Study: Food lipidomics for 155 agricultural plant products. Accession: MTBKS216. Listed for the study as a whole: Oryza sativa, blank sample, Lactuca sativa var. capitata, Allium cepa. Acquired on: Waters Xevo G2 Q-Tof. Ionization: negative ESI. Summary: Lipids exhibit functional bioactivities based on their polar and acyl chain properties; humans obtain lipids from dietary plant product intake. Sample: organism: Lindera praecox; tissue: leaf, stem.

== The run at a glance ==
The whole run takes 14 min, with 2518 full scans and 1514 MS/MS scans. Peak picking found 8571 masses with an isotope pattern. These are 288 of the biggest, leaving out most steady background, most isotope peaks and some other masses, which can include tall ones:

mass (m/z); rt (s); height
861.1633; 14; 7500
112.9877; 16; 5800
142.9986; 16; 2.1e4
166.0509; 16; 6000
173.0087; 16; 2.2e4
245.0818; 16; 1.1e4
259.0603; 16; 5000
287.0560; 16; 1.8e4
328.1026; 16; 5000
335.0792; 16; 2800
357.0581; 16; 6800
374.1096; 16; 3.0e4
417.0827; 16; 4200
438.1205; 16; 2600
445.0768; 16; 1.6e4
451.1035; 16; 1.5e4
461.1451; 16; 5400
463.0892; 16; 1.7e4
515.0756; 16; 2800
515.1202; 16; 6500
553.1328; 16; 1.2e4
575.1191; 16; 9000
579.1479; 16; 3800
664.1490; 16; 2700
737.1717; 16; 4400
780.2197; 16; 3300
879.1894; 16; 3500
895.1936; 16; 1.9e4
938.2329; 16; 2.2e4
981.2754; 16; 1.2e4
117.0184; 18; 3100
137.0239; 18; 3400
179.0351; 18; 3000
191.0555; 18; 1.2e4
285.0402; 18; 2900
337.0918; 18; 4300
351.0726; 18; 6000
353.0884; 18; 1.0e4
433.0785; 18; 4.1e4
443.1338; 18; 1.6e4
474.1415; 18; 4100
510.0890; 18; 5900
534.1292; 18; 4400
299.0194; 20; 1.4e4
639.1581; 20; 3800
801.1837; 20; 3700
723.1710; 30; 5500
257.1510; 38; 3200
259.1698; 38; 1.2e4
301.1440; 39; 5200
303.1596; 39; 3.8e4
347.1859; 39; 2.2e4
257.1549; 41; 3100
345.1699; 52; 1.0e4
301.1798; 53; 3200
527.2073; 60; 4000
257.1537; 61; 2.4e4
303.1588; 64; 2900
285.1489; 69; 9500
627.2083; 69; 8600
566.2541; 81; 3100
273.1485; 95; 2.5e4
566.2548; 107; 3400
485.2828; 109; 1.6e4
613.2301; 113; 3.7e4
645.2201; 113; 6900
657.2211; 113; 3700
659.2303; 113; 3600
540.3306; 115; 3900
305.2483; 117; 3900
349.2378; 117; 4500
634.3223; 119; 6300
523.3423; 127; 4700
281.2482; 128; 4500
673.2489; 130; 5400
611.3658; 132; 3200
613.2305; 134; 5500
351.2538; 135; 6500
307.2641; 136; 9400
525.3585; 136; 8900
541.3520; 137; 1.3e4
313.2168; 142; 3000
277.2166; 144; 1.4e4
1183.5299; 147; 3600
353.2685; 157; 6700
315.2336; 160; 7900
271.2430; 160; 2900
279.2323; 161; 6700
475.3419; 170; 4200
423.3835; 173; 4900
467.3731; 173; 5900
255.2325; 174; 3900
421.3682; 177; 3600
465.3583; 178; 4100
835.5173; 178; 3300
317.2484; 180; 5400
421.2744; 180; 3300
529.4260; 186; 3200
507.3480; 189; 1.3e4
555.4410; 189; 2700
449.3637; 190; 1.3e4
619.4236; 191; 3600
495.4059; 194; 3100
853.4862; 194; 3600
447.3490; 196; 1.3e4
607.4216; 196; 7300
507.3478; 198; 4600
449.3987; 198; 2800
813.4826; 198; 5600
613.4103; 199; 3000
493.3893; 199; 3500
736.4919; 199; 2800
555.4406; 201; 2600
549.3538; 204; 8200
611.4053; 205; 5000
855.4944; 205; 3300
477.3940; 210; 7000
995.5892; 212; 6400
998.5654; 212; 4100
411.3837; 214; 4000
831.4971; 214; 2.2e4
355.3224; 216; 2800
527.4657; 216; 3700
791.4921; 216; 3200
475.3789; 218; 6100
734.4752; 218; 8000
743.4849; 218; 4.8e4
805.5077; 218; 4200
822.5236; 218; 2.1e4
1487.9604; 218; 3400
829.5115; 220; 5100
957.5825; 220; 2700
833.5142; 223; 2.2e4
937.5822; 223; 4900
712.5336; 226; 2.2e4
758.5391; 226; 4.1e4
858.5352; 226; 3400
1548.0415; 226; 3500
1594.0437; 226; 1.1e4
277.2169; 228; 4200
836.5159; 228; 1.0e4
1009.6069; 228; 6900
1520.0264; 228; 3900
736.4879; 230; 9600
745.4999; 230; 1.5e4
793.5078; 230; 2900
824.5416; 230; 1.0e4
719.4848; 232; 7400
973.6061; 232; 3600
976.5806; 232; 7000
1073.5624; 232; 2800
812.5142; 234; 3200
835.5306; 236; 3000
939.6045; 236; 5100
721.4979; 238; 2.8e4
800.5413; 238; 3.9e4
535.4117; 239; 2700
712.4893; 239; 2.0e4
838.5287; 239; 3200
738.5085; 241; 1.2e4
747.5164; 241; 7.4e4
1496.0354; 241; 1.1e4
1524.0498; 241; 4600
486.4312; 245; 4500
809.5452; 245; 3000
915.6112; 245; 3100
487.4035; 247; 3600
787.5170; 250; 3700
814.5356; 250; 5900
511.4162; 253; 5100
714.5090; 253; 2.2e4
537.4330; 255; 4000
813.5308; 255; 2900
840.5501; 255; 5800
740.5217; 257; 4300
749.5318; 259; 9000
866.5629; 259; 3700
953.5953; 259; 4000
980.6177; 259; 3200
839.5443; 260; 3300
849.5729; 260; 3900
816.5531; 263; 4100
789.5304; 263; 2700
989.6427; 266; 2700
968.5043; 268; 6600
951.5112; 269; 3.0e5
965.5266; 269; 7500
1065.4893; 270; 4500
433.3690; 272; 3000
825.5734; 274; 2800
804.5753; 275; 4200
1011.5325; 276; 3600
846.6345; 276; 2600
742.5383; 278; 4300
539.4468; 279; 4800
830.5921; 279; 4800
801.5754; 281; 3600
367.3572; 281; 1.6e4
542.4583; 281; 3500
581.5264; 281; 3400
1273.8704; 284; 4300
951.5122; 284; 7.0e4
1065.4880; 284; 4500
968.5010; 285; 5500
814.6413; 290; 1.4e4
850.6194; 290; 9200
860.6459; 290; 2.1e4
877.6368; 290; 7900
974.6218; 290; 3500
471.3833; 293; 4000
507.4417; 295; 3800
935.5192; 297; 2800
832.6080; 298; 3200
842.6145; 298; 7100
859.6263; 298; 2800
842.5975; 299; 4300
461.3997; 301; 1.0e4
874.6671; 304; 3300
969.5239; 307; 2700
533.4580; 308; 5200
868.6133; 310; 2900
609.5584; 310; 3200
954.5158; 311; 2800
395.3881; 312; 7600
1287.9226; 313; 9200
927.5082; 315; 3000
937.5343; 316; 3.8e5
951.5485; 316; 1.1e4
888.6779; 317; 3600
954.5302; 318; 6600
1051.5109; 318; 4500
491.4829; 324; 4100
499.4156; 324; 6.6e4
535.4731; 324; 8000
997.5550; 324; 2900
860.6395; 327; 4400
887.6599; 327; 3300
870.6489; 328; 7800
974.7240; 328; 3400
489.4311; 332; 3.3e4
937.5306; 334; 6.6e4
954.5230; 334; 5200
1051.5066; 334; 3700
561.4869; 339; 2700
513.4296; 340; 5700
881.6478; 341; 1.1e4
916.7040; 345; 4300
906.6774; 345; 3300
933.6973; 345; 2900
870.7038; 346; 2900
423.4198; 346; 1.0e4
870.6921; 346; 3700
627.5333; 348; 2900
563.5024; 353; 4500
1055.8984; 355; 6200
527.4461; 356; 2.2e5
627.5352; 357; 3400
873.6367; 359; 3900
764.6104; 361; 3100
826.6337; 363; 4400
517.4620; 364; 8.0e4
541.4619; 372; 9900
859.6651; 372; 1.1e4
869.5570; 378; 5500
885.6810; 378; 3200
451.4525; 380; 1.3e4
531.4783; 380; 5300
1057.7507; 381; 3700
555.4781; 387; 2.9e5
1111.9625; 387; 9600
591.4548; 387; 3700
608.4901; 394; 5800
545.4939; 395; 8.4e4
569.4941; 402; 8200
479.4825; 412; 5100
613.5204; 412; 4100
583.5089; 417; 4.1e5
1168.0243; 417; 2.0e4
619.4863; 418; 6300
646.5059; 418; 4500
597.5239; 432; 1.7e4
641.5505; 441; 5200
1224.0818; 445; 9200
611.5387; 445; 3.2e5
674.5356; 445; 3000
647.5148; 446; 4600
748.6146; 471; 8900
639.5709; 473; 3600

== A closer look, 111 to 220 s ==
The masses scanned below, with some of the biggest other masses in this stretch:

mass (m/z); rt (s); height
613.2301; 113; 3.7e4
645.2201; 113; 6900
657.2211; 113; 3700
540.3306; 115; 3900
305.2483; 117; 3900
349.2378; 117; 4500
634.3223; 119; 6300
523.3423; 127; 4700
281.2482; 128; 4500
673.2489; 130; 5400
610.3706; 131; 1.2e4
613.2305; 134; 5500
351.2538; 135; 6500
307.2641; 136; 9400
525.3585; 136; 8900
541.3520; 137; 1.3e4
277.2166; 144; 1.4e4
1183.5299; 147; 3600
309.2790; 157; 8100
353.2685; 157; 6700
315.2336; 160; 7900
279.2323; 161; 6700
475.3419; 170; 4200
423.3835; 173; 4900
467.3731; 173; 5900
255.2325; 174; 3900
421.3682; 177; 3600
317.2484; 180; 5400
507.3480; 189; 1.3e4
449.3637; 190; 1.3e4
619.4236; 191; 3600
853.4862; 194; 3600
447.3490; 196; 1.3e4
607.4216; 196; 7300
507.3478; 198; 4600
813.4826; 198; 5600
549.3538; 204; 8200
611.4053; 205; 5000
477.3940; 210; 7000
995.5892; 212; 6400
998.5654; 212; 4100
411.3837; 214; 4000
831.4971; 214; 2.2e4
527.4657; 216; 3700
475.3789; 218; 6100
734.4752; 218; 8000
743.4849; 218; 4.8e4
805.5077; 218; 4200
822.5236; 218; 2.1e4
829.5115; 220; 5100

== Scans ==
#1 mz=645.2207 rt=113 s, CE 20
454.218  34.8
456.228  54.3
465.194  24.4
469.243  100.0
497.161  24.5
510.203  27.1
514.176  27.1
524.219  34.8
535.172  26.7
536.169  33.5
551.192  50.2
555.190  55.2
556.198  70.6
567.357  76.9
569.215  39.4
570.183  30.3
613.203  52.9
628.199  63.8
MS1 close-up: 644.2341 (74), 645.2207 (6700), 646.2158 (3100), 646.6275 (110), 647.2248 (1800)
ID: Neutral losses: NH3 to 628.199. No formula scored well. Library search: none.

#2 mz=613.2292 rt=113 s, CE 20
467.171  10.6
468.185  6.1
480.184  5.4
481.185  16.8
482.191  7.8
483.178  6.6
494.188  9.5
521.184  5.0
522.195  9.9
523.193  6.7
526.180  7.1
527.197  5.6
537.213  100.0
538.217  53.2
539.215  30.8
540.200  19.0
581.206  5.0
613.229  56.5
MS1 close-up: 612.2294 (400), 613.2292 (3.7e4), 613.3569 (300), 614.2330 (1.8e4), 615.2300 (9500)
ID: Neutral losses: C5H8O4 to 481.185, C6H10O4 to 467.171. No formula scored well. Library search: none.

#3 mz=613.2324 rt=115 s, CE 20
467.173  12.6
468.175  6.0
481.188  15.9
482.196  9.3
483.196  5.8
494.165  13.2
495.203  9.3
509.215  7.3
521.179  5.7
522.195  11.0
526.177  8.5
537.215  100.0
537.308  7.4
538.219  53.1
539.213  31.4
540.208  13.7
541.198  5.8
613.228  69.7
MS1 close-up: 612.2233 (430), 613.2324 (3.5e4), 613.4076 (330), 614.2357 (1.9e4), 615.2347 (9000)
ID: Neutral losses: C5H8O4 to 481.188, C6H10O4 to 467.173. No formula scored well. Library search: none.

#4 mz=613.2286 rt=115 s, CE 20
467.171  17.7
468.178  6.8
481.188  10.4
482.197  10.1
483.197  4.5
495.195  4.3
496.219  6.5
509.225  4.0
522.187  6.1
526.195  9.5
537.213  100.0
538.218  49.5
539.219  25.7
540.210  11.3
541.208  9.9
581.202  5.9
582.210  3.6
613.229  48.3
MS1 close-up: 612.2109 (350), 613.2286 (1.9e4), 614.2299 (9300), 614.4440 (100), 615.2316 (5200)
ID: Neutral losses: C5H8O4 to 481.188, C6H10O4 to 467.171. No formula scored well. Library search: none.

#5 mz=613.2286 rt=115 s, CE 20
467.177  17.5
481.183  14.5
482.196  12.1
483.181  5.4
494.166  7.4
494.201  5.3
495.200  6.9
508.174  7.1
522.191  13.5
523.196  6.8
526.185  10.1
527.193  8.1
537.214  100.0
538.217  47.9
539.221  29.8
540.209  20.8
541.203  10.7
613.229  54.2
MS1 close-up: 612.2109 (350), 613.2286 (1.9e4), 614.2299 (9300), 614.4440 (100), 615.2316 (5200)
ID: Neutral losses: C5H8O4 to 481.183, C6H10O4 to 467.177. No formula scored well. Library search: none.

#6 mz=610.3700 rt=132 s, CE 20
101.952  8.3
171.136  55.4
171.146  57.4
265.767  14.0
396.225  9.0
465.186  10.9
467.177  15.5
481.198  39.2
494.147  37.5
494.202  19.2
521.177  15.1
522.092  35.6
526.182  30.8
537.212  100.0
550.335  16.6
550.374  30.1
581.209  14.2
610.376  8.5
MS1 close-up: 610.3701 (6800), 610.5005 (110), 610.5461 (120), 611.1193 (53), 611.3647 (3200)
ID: Tentative composition C29H57NO10P-. Some main peaks are unassigned, so the spectrum may be mixed.

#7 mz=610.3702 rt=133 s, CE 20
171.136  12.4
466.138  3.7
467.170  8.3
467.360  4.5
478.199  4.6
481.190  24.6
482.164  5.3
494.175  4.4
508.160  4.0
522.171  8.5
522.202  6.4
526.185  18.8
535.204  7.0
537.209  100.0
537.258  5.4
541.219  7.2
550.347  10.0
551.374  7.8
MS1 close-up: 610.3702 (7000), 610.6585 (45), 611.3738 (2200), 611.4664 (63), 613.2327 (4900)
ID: Tentative composition C29H57NO10P-. Some main peaks are unassigned, so the spectrum may be mixed.

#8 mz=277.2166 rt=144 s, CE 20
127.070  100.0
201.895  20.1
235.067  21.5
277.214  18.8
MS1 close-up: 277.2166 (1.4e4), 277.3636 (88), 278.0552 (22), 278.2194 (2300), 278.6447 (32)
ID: Tentative composition C18H29O2-. Some main peaks are unassigned, so the spectrum may be mixed.

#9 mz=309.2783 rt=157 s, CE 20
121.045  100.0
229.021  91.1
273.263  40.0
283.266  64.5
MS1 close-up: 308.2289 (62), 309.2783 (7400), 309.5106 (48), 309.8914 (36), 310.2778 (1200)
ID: Tentative composition C20H37O2-. Some main peaks are unassigned, so the spectrum may be mixed.

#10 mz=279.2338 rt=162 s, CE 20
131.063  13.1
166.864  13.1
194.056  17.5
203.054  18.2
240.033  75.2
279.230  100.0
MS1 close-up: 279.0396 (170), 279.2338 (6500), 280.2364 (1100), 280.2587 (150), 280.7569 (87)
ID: Tentative composition C18H31O2-. This scan alone may not settle the call. Some main peaks are unassigned, so the spectrum may be mixed.

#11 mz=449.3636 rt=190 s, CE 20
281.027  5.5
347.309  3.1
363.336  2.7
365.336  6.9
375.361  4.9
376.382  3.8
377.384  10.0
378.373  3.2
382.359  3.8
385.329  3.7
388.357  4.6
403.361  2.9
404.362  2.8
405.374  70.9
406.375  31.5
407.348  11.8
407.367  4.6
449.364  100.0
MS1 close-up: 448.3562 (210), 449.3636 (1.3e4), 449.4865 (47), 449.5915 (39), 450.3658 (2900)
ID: Tentative composition C28H49O4-. Estimated probability 0.55.
Peak assignments:
375.361 = C26H47O- (C2H2O3 lost)
385.329 = C23H45O4- (C5H4 lost)
403.361 = C27H47O2- (CH2O2 lost)
405.374 = C27H49O2- (CO2 lost)
407.348 = C26H47O3- (C2H2O lost)
449.364 = precursor

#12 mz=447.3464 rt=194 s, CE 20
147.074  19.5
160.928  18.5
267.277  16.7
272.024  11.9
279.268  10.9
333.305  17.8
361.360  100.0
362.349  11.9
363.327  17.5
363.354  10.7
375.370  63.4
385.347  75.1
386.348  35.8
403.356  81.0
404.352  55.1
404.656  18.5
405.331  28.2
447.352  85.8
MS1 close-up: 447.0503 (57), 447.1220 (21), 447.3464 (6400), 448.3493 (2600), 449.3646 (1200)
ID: Tentative composition C28H47O4-. Some main peaks are unassigned, so the spectrum may be mixed.

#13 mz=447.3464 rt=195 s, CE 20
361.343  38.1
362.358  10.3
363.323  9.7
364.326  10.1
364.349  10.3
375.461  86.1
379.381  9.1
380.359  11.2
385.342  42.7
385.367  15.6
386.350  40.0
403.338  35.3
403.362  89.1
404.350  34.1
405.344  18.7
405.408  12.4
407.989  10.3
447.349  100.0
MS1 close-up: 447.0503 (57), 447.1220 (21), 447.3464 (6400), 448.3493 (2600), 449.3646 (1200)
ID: The ion is C28H47O4-. This scan alone may not settle the call. Some main peaks are unassigned, so the spectrum may be mixed.

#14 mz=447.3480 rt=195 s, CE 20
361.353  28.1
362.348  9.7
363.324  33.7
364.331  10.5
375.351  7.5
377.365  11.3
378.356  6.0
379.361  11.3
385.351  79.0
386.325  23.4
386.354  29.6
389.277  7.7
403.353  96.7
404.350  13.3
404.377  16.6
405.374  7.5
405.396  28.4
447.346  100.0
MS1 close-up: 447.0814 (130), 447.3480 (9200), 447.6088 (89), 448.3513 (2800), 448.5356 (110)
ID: Likely formula C28H48O4 ([M-H]-, ion C28H47O4-).

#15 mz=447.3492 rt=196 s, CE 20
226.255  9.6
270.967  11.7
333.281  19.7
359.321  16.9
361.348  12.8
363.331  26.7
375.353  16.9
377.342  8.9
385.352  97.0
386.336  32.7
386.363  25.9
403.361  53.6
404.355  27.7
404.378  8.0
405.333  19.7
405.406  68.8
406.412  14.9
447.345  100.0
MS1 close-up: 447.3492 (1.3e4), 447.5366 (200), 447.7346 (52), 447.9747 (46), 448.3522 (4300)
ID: The ion is C28H47O4-. This scan alone may not settle the call. Some main peaks are unassigned, so the spectrum may be mixed.

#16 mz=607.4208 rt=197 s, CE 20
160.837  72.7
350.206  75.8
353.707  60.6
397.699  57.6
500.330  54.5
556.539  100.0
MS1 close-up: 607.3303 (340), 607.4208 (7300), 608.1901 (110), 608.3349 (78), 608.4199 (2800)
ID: Tentative composition C35H59O8-. This scan alone may not settle the call. Some main peaks are unassigned, so the spectrum may be mixed.

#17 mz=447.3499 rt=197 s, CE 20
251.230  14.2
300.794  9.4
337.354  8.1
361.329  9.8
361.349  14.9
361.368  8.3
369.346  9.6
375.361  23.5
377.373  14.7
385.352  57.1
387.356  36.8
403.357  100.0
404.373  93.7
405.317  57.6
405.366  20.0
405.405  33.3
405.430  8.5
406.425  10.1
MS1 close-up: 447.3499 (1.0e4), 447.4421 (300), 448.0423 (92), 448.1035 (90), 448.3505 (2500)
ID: The ion is C28H47O4-. This scan alone may not settle the call. Some main peaks are unassigned, so the spectrum may be mixed.

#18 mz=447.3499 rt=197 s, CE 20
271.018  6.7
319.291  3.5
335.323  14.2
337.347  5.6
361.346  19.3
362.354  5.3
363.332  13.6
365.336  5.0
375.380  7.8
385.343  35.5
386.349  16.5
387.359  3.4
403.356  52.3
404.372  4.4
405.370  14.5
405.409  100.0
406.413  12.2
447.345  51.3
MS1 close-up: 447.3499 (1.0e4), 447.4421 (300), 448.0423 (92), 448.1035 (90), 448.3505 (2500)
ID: The ion is C28H47O4-. This scan alone may not settle the call. Some main peaks are unassigned, so the spectrum may be mixed.

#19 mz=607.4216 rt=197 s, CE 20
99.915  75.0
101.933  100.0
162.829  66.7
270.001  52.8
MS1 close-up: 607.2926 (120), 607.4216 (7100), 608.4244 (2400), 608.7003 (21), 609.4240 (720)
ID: Tentative composition C35H59O8-. This scan alone may not settle the call. Some main peaks are unassigned, so the spectrum may be mixed.

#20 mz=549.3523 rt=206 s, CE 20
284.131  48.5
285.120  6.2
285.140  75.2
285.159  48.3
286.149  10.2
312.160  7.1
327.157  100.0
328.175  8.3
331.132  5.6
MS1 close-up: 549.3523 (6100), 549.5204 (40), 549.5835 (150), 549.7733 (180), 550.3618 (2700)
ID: Candidate ion formulas, none certain: C30H49N2O7- 0.13. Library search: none.

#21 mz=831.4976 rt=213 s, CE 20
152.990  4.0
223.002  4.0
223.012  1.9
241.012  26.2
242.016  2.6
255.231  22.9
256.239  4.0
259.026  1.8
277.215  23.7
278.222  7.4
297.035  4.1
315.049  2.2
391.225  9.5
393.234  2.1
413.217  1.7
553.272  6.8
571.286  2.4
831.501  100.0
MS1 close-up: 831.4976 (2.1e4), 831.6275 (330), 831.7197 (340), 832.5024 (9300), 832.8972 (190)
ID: The fragments point to phosphatidylinositol: PI 16:0_18:3, C43H77O13P, [M-H]-.
Peak assignments:
223.012 = C6H7O9-
255.231 = C16H31O2-
259.026 = C13H7O6-
277.215 = C18H29O2-
413.217 = C21H33O8-
553.272 = C25H46O11P-
571.286 = C25H48O12P-
831.501 = precursor

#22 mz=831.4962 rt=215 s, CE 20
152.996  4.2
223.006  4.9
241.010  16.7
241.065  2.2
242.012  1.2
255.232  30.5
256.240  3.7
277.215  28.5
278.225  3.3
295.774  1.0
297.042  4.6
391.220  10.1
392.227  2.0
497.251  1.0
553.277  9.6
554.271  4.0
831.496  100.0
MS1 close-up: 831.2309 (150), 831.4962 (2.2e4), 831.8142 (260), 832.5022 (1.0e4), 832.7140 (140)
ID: The fragments point to phosphatidylinositol: PI 16:0_18:3, C43H77O13P, [M-H]-.
Peak assignments:
152.996 = C3H6O5P-
241.010 = C6H10O8P-
255.232 = C16H31O2-
277.215 = C18H29O2-
297.042 = C16H9O6-
553.277 = C25H46O11P-
831.496 = precursor

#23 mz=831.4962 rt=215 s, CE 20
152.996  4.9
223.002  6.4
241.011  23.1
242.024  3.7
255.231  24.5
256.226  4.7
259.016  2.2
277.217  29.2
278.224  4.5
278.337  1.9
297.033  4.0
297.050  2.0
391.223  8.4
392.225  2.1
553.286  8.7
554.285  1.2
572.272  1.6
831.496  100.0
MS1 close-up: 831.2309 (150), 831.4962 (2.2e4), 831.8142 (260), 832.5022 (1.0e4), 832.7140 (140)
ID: [M-H]- of PI 16:0_18:3, C43H77O13P (rule-based lipid annotation). Chain lengths come from the fragments; sn-positions and double-bond positions are open.
Peak assignments:
152.996 = C3H6O5P-
255.231 = C16H31O2-
277.217 = C18H29O2-
831.496 = precursor

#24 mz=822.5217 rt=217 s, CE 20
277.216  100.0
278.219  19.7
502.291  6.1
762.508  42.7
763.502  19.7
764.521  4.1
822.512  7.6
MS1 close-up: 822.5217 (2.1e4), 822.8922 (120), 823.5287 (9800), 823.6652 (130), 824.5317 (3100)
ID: [M+HCOO]- of PC 18:3_18:3, C44H76NO8P (rule-based lipid annotation).
Peak assignments:
277.216 = C18H29O2-
502.291 = C25H45NO7P-
762.508 = C43H73NO8P- (C2H4O2 lost)

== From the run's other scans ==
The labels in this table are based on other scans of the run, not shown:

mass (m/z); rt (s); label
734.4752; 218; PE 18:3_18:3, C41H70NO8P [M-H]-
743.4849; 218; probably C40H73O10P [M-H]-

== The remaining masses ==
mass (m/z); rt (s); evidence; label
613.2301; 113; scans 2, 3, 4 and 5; unknown
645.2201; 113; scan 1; unknown
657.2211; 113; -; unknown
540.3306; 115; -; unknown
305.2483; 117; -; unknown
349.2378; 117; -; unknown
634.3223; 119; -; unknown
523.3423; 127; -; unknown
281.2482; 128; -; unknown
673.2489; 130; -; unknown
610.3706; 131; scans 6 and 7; tentatively C29H57NO10P- (the spectrum may be mixed)
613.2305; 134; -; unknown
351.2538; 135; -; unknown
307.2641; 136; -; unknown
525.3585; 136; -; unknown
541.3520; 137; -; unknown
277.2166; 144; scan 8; tentatively C18H29O2- (the spectrum may be mixed)
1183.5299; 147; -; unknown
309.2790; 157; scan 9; tentatively C20H37O2- (the spectrum may be mixed)
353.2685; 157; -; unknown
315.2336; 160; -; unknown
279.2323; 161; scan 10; tentatively C18H31O2- (the spectrum may be mixed)
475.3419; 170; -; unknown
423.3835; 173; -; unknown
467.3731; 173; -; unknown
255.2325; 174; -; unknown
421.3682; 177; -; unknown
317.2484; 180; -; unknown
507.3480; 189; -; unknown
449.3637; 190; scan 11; tentatively C28H49O4-
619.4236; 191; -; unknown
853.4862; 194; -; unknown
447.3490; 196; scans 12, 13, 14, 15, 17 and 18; probably C28H48O4 [M-H]-
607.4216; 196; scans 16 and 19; tentatively C35H59O8- (the spectrum may be mixed)
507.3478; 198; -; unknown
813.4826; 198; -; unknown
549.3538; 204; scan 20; unknown
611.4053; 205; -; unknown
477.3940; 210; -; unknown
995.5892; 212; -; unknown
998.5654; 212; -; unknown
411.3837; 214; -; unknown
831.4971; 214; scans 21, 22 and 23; PI 16:0_18:3, C43H77O13P [M-H]-
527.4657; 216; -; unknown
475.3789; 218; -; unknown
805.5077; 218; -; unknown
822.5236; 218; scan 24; PC 18:3_18:3, C44H76NO8P [M+HCOO]-
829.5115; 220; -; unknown